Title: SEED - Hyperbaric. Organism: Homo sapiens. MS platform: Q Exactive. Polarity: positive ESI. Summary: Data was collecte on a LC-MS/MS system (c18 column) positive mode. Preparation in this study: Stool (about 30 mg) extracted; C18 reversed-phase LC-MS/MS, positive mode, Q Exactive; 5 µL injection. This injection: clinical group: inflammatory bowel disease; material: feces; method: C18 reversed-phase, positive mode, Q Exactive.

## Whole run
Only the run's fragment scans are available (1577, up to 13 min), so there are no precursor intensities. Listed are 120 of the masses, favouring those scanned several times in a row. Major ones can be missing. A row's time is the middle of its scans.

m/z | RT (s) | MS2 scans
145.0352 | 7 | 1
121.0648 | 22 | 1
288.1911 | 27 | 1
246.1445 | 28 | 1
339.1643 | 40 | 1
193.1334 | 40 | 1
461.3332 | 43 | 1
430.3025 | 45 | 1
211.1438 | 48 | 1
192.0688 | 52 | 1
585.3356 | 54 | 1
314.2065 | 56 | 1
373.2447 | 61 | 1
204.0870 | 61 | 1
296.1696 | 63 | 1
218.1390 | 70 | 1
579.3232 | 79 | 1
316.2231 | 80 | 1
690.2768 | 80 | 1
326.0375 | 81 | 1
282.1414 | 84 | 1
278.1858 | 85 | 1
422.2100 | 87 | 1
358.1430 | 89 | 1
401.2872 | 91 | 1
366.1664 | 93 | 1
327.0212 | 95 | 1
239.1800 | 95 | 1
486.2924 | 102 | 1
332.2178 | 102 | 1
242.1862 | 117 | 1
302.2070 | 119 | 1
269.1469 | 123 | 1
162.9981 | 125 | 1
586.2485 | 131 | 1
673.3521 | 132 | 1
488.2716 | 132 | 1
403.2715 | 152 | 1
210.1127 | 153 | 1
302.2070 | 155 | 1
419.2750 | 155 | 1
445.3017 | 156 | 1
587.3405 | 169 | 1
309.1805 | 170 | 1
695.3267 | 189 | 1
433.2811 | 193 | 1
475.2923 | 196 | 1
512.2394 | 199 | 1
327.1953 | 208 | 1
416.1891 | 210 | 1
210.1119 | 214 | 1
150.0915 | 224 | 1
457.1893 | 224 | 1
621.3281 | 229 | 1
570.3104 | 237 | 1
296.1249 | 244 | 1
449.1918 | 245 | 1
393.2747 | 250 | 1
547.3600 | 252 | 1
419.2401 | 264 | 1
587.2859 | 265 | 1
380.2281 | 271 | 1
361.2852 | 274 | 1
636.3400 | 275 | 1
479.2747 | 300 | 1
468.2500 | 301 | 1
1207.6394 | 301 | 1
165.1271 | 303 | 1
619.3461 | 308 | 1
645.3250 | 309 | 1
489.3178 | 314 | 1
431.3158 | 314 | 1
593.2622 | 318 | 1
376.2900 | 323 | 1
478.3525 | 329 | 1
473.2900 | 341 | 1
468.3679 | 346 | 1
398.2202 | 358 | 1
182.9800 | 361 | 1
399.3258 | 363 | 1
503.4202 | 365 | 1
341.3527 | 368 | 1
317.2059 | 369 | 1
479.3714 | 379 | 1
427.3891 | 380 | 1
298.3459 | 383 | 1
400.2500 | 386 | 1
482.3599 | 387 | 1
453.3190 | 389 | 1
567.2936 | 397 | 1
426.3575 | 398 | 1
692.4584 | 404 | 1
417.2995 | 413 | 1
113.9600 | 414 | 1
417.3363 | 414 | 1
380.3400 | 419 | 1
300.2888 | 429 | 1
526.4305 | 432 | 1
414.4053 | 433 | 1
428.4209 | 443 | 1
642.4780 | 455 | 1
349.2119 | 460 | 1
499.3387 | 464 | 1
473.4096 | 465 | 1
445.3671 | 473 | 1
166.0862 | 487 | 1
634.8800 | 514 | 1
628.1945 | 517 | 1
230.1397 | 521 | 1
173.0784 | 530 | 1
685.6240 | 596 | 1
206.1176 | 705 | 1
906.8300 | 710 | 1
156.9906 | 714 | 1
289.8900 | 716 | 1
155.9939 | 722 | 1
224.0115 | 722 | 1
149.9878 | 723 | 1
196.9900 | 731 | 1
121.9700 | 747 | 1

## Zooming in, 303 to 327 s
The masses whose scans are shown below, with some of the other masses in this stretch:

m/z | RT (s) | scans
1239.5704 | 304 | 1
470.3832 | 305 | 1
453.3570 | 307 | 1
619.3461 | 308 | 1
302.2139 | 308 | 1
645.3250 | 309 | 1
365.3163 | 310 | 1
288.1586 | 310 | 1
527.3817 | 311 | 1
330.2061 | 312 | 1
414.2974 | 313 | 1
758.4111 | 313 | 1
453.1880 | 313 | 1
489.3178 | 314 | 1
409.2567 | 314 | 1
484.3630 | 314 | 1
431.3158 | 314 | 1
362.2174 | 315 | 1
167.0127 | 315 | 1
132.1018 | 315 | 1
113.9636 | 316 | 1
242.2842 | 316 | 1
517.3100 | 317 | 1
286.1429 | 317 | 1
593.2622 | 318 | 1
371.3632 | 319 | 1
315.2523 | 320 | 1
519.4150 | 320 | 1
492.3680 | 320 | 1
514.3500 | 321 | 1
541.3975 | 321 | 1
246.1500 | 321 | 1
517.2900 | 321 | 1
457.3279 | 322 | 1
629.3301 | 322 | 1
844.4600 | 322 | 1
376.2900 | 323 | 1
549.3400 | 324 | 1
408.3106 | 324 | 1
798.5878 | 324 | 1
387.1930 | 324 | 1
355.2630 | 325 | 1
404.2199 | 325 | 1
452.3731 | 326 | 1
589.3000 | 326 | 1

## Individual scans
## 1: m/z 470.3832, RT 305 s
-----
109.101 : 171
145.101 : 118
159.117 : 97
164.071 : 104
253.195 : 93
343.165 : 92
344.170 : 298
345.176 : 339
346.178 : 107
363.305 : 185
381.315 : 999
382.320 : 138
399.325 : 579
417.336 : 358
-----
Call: Ion C27H52NO5+, likely [M+NH4]+ of C27H48O5; structure open. Confidence 0.95. Class: Steroids and steroid derivatives.
Peaks: 109.101: C8H13+; 145.101: C11H13+; 159.117: C12H15+; 164.071: C9H10NO2+; 253.195: C19H25+; 381.315: C27H41O+; 399.325: C27H43O2+; 417.336: C27H45O3+ (loss of 2 H2O + NH3)
Possible structures for C27H48O5 [M+NH4]+ (probability): 0.14 5beta-Bufol, CC(CCCC(C)(O)CO)C1CCC2C3C(O)CC4CC(O)CCC4(C)C3CC(O)C12C; 0.08 5b-Cholestane-3a,7a,12a,24,25-pentol, CC(CCC(O)C(C)(C)O)C1CCC2C3C(O)CC4CC(O)CCC4(C)C3CC(O)C12C; 0.05 5b-Cholestane-3a,7a,12a,23R,25-pentol, CC(CC(O)CC(C)(C)O)C1CCC2C3C(O)CC4CC(O)CCC4(C)C3CC(O)C12C; 0.04 5beta-cholestane-3alpha,7alpha,12alpha,24,26-pentol, CC(CO)C(O)CCC(C)C1CCC2C3C(O)CC4CC(O)CCC4(C)C3CC(O)C12C; 0.69 other

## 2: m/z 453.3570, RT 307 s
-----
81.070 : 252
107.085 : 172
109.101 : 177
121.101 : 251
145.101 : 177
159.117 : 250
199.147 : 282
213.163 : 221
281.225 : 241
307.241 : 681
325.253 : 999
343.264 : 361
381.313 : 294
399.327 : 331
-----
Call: Elutes with scan 1, and together they fit one molecule, C27H48O5, as [M+NH4]+ there and [M+H]+ here. So this ion is probably C27H49O5+.

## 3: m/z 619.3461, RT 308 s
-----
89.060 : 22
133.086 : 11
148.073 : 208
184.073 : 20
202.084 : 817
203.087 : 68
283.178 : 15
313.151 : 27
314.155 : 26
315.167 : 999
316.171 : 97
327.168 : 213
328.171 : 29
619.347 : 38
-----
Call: Likely Stercobilinogen, CCC1C(=O)NC(Cc2[nH]c(Cc3[nH]c(CC4NC(=O)C(C)C4CC)c(C)c3CCC(=O)O)c(CCC(=O)O)c2C)C1C (C33H48N4O6, [M+Na]+). Confidence 0.77.
Peaks: 148.073: C7H11NNaO+; 202.084: C10H13NNaO2+; 619.347: C33H48N4NaO6+ (precursor)
Possible structures for C33H48N4O6 [M+Na]+ (probability): 0.77 Stercobilinogen, CCC1C(=O)NC(Cc2[nH]c(Cc3[nH]c(CC4NC(=O)C(C)C4CC)c(C)c3CCC(=O)O)c(CCC(=O)O)c2C)C1C; 0.23 other

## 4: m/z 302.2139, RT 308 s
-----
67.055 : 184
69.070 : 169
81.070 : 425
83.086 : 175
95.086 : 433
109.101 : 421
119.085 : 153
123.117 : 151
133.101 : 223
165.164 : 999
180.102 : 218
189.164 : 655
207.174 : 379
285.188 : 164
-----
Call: Best ion formula, uncertain: C16H32NO2S+. A better scan would help confirm this. Confidence 0.77.
Peaks: 67.055: C5H7+; 69.070: C5H9+; 81.070: C6H9+; 83.086: C6H11+; 95.086: C7H11+; 109.101: C8H13+ (loss of C8H19NO2S); 119.085: C9H11+; 123.117: C9H15+ (loss of C7H17NO2S); 133.101: C10H13+; 165.164: C12H21+ (loss of C4H11NO2S); 189.164: C14H21+; 207.174: C14H23O+; 285.188: C16H29O2S+ (loss of NH3)

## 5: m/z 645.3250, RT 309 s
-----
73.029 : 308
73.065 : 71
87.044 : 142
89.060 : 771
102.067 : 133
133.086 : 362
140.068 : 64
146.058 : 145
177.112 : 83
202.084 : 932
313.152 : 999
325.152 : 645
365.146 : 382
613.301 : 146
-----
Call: Neutral losses: CH4O to 613.301. Small ions: 89.060 C4H9O2+, 87.044 C4H7O2+, 73.065 C4H9O+, 73.029 C3H5O2+. No formula scored well. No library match.

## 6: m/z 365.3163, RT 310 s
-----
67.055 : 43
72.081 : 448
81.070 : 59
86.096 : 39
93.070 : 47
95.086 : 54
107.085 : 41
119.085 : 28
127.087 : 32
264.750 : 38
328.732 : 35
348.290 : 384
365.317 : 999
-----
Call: A weak lead: FA 18:3;O amide of putrescine, C22H40N2O2, [M+H]+. Confidence 0.80.
Peaks: 67.055: C5H7+; 72.081: C4H10N+; 81.070: C6H9+; 86.096: C5H12N+; 93.070: C7H9+; 95.086: C7H11+; 107.085: C8H11+; 119.085: C9H11+; 127.087: C6H11N2O+; 348.290: C22H38NO2+ (loss of NH3); 365.317: C22H41N2O2+ (precursor)

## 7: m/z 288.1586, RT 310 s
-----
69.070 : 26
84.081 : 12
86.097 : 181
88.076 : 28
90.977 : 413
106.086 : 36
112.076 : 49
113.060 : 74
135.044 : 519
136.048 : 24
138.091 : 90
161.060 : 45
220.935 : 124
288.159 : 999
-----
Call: Likely Piperanine, O=C(C=CCCc1ccc2c(c1)OCO2)N1CCCCC1 (C17H21NO3, [M+H]+). Confidence 0.86. Class: Benzodioxoles.
Peaks: 69.070: C5H9+; 86.097: C5H12N+ (*N1CCCCC1); 88.076: C4H10NO+; 106.086: C4H12NO2+ (loss of C13H10O); 112.076: C6H10NO+ (*C(=O)N1CCCCC1); 113.060: C6H9O2+ (loss of C11H13NO); 135.044: C8H7O2+ methylenedioxybenzyl or methoxybenzoyl; 138.091: C8H12NO+ (*C=CC(=O)N1CCCCC1); 161.060: C10H9O2+ (loss of C7H13NO); 288.159: C17H22NO3+ (precursor)
Possible structures for C17H21NO3 [M+H]+ (probability): 0.86 Piperanine, O=C(C=CCCc1ccc2c(c1)OCO2)N1CCCCC1; 0.14 other

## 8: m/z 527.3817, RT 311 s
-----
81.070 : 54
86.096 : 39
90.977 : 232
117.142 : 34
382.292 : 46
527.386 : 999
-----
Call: Small ions: 86.096 C5H12N+, 81.070 C6H9+. No formula scored well. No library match.

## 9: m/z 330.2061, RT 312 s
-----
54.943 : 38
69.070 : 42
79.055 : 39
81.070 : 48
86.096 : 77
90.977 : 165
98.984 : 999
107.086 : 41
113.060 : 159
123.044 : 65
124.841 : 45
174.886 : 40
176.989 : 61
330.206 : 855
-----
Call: Best ion formula, uncertain: C20H28NO3+. A better scan would help confirm this. Much of the strong signal is not assigned to this ion.

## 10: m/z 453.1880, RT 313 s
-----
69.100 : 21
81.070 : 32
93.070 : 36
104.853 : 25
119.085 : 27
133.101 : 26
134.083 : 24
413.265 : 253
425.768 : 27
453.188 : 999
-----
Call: Small ions: 133.101 C10H13+, 119.085 C9H11+, 93.070 C7H9+, 81.070 C6H9+. No formula scored well. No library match.

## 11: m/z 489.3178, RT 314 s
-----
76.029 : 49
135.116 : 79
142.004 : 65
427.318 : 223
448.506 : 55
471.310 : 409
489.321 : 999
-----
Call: Best ion formula, uncertain: C27H46NaO6+.

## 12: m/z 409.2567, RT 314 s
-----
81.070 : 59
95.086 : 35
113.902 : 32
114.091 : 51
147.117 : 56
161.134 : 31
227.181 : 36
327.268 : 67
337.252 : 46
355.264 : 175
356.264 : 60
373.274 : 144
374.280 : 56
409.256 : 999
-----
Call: Small ions: 147.117 C11H15+, 114.091 C6H12NO+, 95.086 C7H11+, 81.070 C6H9+. No formula scored well. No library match.

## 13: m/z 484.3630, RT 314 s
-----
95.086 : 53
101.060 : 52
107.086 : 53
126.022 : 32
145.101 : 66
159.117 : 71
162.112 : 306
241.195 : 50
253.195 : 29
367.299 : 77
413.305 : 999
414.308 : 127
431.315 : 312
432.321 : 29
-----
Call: Composition C27H50NO6+; not identified further. Confidence 0.99.
Peaks: 95.086: C7H11+; 101.060: C5H9O2+; 107.086: C8H11+; 145.101: C11H13+; 159.117: C12H15+; 162.112: C7H16NO3+; 241.195: C18H25+; 367.299: C26H39O+; 413.305: C27H41O3+; 431.315: C27H43O4+ (loss of 2 H2O + NH3)

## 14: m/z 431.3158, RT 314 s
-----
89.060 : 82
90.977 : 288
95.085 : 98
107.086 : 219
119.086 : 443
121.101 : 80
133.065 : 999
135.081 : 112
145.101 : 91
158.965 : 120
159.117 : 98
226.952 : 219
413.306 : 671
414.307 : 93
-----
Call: Composition C27H43O4+; not identified further. Confidence 0.97.
Peaks: 95.085: C7H11+; 107.086: C8H11+; 119.086: C9H11+; 121.101: C9H13+; 133.065: C9H9O+; 135.081: C9H11O+; 145.101: C11H13+; 159.117: C12H15+; 413.306: C27H41O3+ (loss of H2O)

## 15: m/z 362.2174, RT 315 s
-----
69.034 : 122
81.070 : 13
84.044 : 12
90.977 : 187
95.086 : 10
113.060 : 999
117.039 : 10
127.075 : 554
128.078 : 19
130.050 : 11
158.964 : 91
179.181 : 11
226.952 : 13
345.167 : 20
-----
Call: Composition C17H32NO7+; not identified further. Confidence 0.96.
Peaks: 69.034: C4H5O+; 113.060: C6H9O2+; 127.075: C7H11O2+

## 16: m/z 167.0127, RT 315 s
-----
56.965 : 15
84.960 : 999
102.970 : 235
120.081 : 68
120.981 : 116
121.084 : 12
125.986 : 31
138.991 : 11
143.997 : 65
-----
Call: Likely inorganic or metal-containing ion. Confidence 0.80.

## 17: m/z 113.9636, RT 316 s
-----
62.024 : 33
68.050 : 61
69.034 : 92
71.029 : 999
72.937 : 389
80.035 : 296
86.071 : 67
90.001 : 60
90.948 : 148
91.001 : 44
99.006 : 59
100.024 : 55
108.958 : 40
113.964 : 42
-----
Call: No formula scored well. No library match.

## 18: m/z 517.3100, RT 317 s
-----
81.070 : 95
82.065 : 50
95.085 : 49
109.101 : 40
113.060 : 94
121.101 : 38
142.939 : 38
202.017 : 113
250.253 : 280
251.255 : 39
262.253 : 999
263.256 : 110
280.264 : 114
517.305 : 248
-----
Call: Small ions: 113.060 C6H9O2+, 81.070 C6H9+. No formula scored well. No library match.

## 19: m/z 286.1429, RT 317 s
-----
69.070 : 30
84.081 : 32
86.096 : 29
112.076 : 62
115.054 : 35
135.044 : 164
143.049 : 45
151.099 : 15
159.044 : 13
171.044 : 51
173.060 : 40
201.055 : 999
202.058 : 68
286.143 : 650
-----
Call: [M+H]+, C17H19NO3, O=C(C=CC=Cc1ccc2c(c1)OCO2)N1CCCCC1, Piperine [level 2].
Peaks: 84.081: C5H10N+ tetrahydropyridinium (piperidine type); 86.096: C5H12N+ (*N1CCCCC1); 112.076: C6H10NO+ (*C(=O)N1CCCCC1); 115.054: C9H7+ (loss of C8H13NO3); 135.044: C8H7O2+ (loss of C9H13NO); 143.049: C10H7O+ (loss of C7H13NO2); 159.044: C10H7O2+ (loss of C7H13NO); 171.044: C11H7O2+ (loss of C6H13NO); 173.060: C11H9O2+ (*C=CC=Cc1ccc2c(c1)OCO2); 201.055: C12H9O3+ (*C(=O)C=CC=Cc1ccc2c(c1)OCO2); 286.143: C17H20NO3+ (precursor)

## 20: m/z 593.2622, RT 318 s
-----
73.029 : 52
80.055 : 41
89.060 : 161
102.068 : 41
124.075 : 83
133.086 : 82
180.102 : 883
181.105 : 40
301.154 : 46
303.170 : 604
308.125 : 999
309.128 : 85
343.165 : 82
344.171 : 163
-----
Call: Elutes with scan 19, and the two masses fit one molecule, C17H19NO3, as [M+H]+ there and [2M+Na]+ here. Likely Piperine, O=C(C=CC=Cc1ccc2c(c1)OCO2)N1CCCCC1 (C17H19NO3, [2M+Na]+). This ion alone may not settle the call. Confidence 0.86.
Peaks: 73.029: C3H5O2+; 124.075: C7H10NO+; 180.102: C10H14NO2+; 301.154: C17H21N2O3+; 303.170: C17H23N2O3+; 308.125: C17H19NNaO3+; 343.165: C19H23N2O4+; 344.171: C17H25N2NaO4+•

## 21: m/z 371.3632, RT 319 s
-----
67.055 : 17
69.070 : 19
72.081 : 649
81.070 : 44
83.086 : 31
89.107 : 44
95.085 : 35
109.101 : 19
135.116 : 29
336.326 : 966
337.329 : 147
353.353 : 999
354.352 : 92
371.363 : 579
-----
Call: Ion C22H47N2O2+, likely [M+H]+ of C22H46N2O2; structure open. Confidence 0.98. Class: Fatty Acyls.
Peaks: 72.081: C4H10N+; 81.070: C6H9+; 89.107: C4H13N2+; 336.326: C22H42NO+ (loss of H2O + NH3); 353.353: C22H45N2O+ (loss of H2O); 371.363: C22H47N2O2+ (precursor)
Possible structures for C22H46N2O2 [M+H]+ (probability): 0.12 CCCCCCC(O)CCCCCCCCCCC(=O)NCCCCN (in silico); 0.04 CCCCCCCCC(O)CCCCCCCCC(=O)NCCCCN (in silico); 0.03 CCCCCCCCCC(O)CCCCCCCC(=O)NCCCCN (in silico); 0.81 other

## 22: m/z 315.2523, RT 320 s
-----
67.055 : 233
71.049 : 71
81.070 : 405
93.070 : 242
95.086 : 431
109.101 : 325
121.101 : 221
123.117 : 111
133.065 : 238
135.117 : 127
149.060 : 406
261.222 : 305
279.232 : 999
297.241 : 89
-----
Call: Composition C18H35O4+; not identified further. Confidence 1.00.
Peaks: 67.055: C5H7+; 71.049: C4H7O+; 81.070: C6H9+; 93.070: C7H9+; 95.086: C7H11+; 109.101: C8H13+; 121.101: C9H13+; 123.117: C9H15+ (loss of C9H20O4); 133.065: C9H9O+; 135.117: C10H15+; 261.222: C18H29O+ (loss of 3 H2O); 279.232: C18H31O2+ (loss of 2 H2O); 297.241: C18H33O3+ (loss of H2O)

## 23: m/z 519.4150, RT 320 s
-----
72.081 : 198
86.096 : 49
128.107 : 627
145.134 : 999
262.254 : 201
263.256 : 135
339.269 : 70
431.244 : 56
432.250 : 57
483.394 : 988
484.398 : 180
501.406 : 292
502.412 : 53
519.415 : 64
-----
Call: Ion C31H55N2O4+, likely [M+H]+ of C31H54N2O4; structure open. Confidence 0.89. Class: Steroids and steroid derivatives.
Peaks: 72.081: C4H10N+; 86.096: C5H12N+; 128.107: C7H14NO+; 145.134: C7H17N2O+; 262.254: C18H32N+; 483.394: C31H51N2O2+ (loss of 2 H2O); 501.406: C31H53N2O3+ (loss of H2O); 519.415: C31H55N2O4+ (precursor)
Possible structures for C31H54N2O4 [M+H]+ (probability): 0.20 CC(=O)NCCCCCNC(=O)CCC(C)C1CCC2C3CCC4CC(O)CCC4(C)C3CC(O)C12C (in silico); 0.04 CC(=O)NCCCCCNC(=O)CCC(C)C1CCC2C3CC(O)C4CC(O)CCC4(C)C3CCC12C (in silico); 0.76 other

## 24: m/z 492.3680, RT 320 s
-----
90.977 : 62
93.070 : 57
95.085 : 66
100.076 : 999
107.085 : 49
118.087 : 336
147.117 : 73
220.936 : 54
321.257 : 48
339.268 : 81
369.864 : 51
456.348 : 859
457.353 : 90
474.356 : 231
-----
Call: Likely Val-DCA, CC(C)C(NC(=O)CCC(C)C1CCC2C3CCC4CC(O)CCC4(C)C3CC(O)C12C)C(=O)O or a close isomer (C29H49NO5, [M+H]+). Confidence 0.70. Class: Steroids and steroid derivatives.
Peaks: 93.070: C7H9+; 95.085: C7H11+; 100.076: C5H10NO+; 107.085: C8H11+; 118.087: C5H12NO2+; 147.117: C11H15+; 456.348: C29H46NO3+ (loss of 2 H2O); 474.356: C29H48NO4+ (loss of H2O)

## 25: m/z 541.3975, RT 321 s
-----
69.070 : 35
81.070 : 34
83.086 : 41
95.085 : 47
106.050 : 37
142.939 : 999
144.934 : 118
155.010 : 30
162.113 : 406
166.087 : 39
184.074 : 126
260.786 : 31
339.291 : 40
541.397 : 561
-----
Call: Elutes with scan 23, and together they fit one molecule, C31H54N2O4, as [M+H]+ there and [M+Na]+ here. So this ion is probably C31H54N2NaO4+.

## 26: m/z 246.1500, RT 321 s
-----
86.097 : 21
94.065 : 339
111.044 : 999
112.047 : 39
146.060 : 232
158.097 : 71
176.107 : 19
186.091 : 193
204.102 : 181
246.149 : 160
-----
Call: Ion C15H20NO2+, likely [M+H]+ of C15H19NO2; structure open. Confidence 0.82.
Peaks: 94.065: C6H8N+ (loss of C9H12O2); 111.044: C6H7O2+ (loss of C9H13N); 146.060: C9H8NO+ (loss of C6H12O); 158.097: C11H12N+ (loss of C4H8O2); 186.091: C12H12NO+ (loss of C3H8O); 204.102: C12H14NO2+ (loss of C3H6); 246.149: C15H20NO2+ (precursor)

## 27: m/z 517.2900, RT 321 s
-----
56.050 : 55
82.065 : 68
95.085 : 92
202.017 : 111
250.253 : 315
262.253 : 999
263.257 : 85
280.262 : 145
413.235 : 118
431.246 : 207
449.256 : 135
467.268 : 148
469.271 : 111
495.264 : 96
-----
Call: Small ions: 95.085 C7H11+, 82.065 C5H8N+, 56.050 C3H6N+. Candidate ion formulas, none certain: C28H41N2O7+, score 0.27. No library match.

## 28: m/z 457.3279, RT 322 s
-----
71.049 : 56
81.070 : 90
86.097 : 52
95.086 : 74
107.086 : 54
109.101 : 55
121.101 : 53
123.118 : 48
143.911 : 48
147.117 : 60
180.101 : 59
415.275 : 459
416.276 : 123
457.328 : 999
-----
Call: Small ions: 147.117 C11H15+, 123.118 C9H15+, 121.101 C9H13+, 109.101 C8H13+, 107.086 C8H11+, 95.086 C7H11+, 86.097 C5H12N+, 81.070 C6H9+, 71.049 C4H7O+. No formula scored well. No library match.

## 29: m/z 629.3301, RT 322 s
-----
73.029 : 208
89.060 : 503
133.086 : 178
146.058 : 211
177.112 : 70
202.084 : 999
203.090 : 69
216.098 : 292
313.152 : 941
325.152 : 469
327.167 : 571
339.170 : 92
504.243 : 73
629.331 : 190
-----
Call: Ion C34H46N4NaO6+, likely [M+Na]+ of C34H46N4O6; structure open. Confidence 0.72.
Peaks: 73.029: C3H5O2+; 146.058: C7H9NNaO+; 202.084: C10H13NNaO2+; 216.098: C8H14N3O4+; 339.170: C20H23N2O3+; 629.331: C34H46N4NaO6+ (precursor)
Possible structures for C34H46N4O6 [M+Na]+ (probability): 0.15 CCC1=C(C)C(C(C)c2[nH]c(Cc3[nH]c(CC4NC(=O)C(C)=C4CC)c(C)c3CCC(=O)O)c(CCC(=O)O)c2C)NC1=O; 0.85 other

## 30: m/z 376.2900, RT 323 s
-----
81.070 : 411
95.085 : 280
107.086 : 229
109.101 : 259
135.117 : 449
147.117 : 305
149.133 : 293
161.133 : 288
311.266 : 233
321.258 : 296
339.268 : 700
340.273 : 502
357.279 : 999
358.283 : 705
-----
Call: Small ions: 161.133 C12H17+, 147.117 C11H15+, 135.117 C10H15+, 109.101 C8H13+, 107.086 C8H11+, 95.085 C7H11+, 81.070 C6H9+. No formula scored well. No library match.

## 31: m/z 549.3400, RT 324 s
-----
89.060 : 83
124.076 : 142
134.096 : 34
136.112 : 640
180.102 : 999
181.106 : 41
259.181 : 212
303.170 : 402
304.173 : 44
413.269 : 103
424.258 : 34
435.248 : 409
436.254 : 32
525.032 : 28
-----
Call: Small ions: 136.112 C9H14N+, 124.076 C7H10NO+, 89.060 C4H9O2+. No formula scored well. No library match.

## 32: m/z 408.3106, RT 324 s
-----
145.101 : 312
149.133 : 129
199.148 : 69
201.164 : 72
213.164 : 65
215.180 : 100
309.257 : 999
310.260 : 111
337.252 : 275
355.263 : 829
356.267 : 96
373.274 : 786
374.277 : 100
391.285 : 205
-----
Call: C24H38O4, [M+NH4]+: 12-Ketolithocholic acid or an isomer (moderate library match). CC(CCC(=O)O)C1CCC2C3CCC4CC(O)CCC4(C)C3CC(=O)C12C.
Peaks: 145.101: C11H13+; 149.133: C11H17+; 199.148: C15H19+; 201.164: C15H21+; 213.164: C16H21+; 215.180: C16H23+ (loss of C8H19NO4); 309.257: C23H33+; 337.252: C24H33O+; 355.263: C24H35O2+ (loss of 2 H2O + NH3); 373.274: C24H37O3+ (loss of H2O + NH3); 391.285: C24H39O4+ (loss of NH3)

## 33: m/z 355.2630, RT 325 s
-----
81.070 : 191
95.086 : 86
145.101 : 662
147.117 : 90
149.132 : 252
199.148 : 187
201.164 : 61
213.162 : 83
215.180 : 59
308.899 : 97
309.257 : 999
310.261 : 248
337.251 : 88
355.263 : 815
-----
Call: Elutes with scan 32, and the two masses fit one molecule, C24H38O4, as [M+NH4]+ there and [M+H-2H2O]+ here. So this ion is probably C24H35O2+.
Peaks: 81.070: C6H9+; 95.086: C7H11+; 145.101: C11H13+; 147.117: C11H15+; 149.132: C11H17+; 199.148: C15H19+ (loss of C9H16O2); 201.164: C15H21+ (loss of C9H14O2); 215.180: C16H23+ (loss of C8H12O2); 309.257: C23H33+ (loss of CH2O2); 337.251: C24H33O+ (loss of H2O); 355.263: C24H35O2+ (precursor)

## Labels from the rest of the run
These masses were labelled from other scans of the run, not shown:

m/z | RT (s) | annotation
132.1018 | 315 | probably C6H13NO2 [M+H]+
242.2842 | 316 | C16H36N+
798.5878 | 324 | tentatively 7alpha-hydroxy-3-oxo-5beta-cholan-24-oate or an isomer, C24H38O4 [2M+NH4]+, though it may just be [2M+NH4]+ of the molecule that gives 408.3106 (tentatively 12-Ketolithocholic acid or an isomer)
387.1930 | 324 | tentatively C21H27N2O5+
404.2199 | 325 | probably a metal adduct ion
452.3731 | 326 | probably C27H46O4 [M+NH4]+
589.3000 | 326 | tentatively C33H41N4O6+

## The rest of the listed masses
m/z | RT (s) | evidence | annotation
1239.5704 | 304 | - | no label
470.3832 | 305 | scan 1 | probably C27H48O5 [M+NH4]+
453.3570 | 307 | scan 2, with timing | probably [M+H]+ of the molecule that gives 470.3832 (C27H48O5)
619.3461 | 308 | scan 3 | likely Stercobilinogen, C33H48N4O6 [M+Na]+
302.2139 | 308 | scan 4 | tentatively C16H32NO2S+
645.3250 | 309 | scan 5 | no label
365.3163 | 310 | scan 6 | tentatively FA 18:3;O amide of putrescine, C22H40N2O2 [M+H]+
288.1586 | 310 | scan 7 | likely Piperanine, C17H21NO3 [M+H]+
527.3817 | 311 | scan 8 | no label
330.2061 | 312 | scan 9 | tentatively C20H28NO3+ (the spectrum may be mixed)
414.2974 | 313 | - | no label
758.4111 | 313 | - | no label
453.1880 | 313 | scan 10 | no label
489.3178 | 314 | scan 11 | tentatively C27H46NaO6+
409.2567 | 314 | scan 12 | no label
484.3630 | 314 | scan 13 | C27H50NO6+
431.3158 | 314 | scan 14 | C27H43O4+
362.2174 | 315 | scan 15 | C17H32NO7+
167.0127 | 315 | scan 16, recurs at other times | probably an inorganic or metal-containing ion (perhaps background, or a peak's tail)
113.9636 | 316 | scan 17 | no label
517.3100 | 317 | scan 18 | no label
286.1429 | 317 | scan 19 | putatively Piperine, C17H19NO3 [M+H]+
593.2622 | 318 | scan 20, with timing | probably [2M+Na]+ of the molecule that gives 286.1429 (putatively Piperine)
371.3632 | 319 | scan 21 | probably C22H46N2O2 [M+H]+
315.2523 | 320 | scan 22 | C18H35O4+
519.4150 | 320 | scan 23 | probably C31H54N2O4 [M+H]+
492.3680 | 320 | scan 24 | likely Val-DCA or an isomer, C29H49NO5 [M+H]+
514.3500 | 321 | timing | probably [M+Na]+ of the molecule that gives 492.3680 (likely Val-DCA or an isomer)
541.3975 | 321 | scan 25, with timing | probably [M+Na]+ of the molecule that gives 519.4150 (C31H54N2O4)
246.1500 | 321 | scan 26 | probably C15H19NO2 [M+H]+
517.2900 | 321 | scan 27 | no label
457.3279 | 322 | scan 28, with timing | probably [M+Na]+ of the molecule that gives 452.3731 (C27H46O4)
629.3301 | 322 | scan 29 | probably C34H46N4O6 [M+Na]+
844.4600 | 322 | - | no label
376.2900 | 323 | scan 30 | no label
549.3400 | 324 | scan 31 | no label
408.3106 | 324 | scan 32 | tentatively 12-Ketolithocholic acid or an isomer, C24H38O4 [M+NH4]+
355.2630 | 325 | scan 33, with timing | probably [M+H-2H2O]+ of the molecule that gives 408.3106 (tentatively 12-Ketolithocholic acid or an isomer)

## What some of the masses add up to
- At 305 s, 2 masses probably come from one molecule, C27H48O5: 470.3832 [M+NH4]+ and 453.3570 [M+H]+.
- At 317 s, 2 masses probably come from one molecule, putatively Piperine (C17H19NO3): 286.1429 [M+H]+ and 593.2622 [2M+Na]+.
- At 320 s, 2 masses probably come from one molecule, C31H54N2O4: 519.4150 [M+H]+ and 541.3975 [M+Na]+.
- At 320 s, 2 masses probably come from one molecule, likely Val-DCA or an isomer (C29H49NO5): 492.3680 [M+H]+ and 514.3500 [M+Na]+.
- At 324 s, 2 masses probably come from one molecule, tentatively 12-Ketolithocholic acid or an isomer (C24H38O4): 408.3106 [M+NH4]+ and 355.2630 [M+H-2H2O]+.
- At 326 s, 2 masses probably come from one molecule, C27H46O4: 452.3731 [M+NH4]+ and 457.3279 [M+Na]+.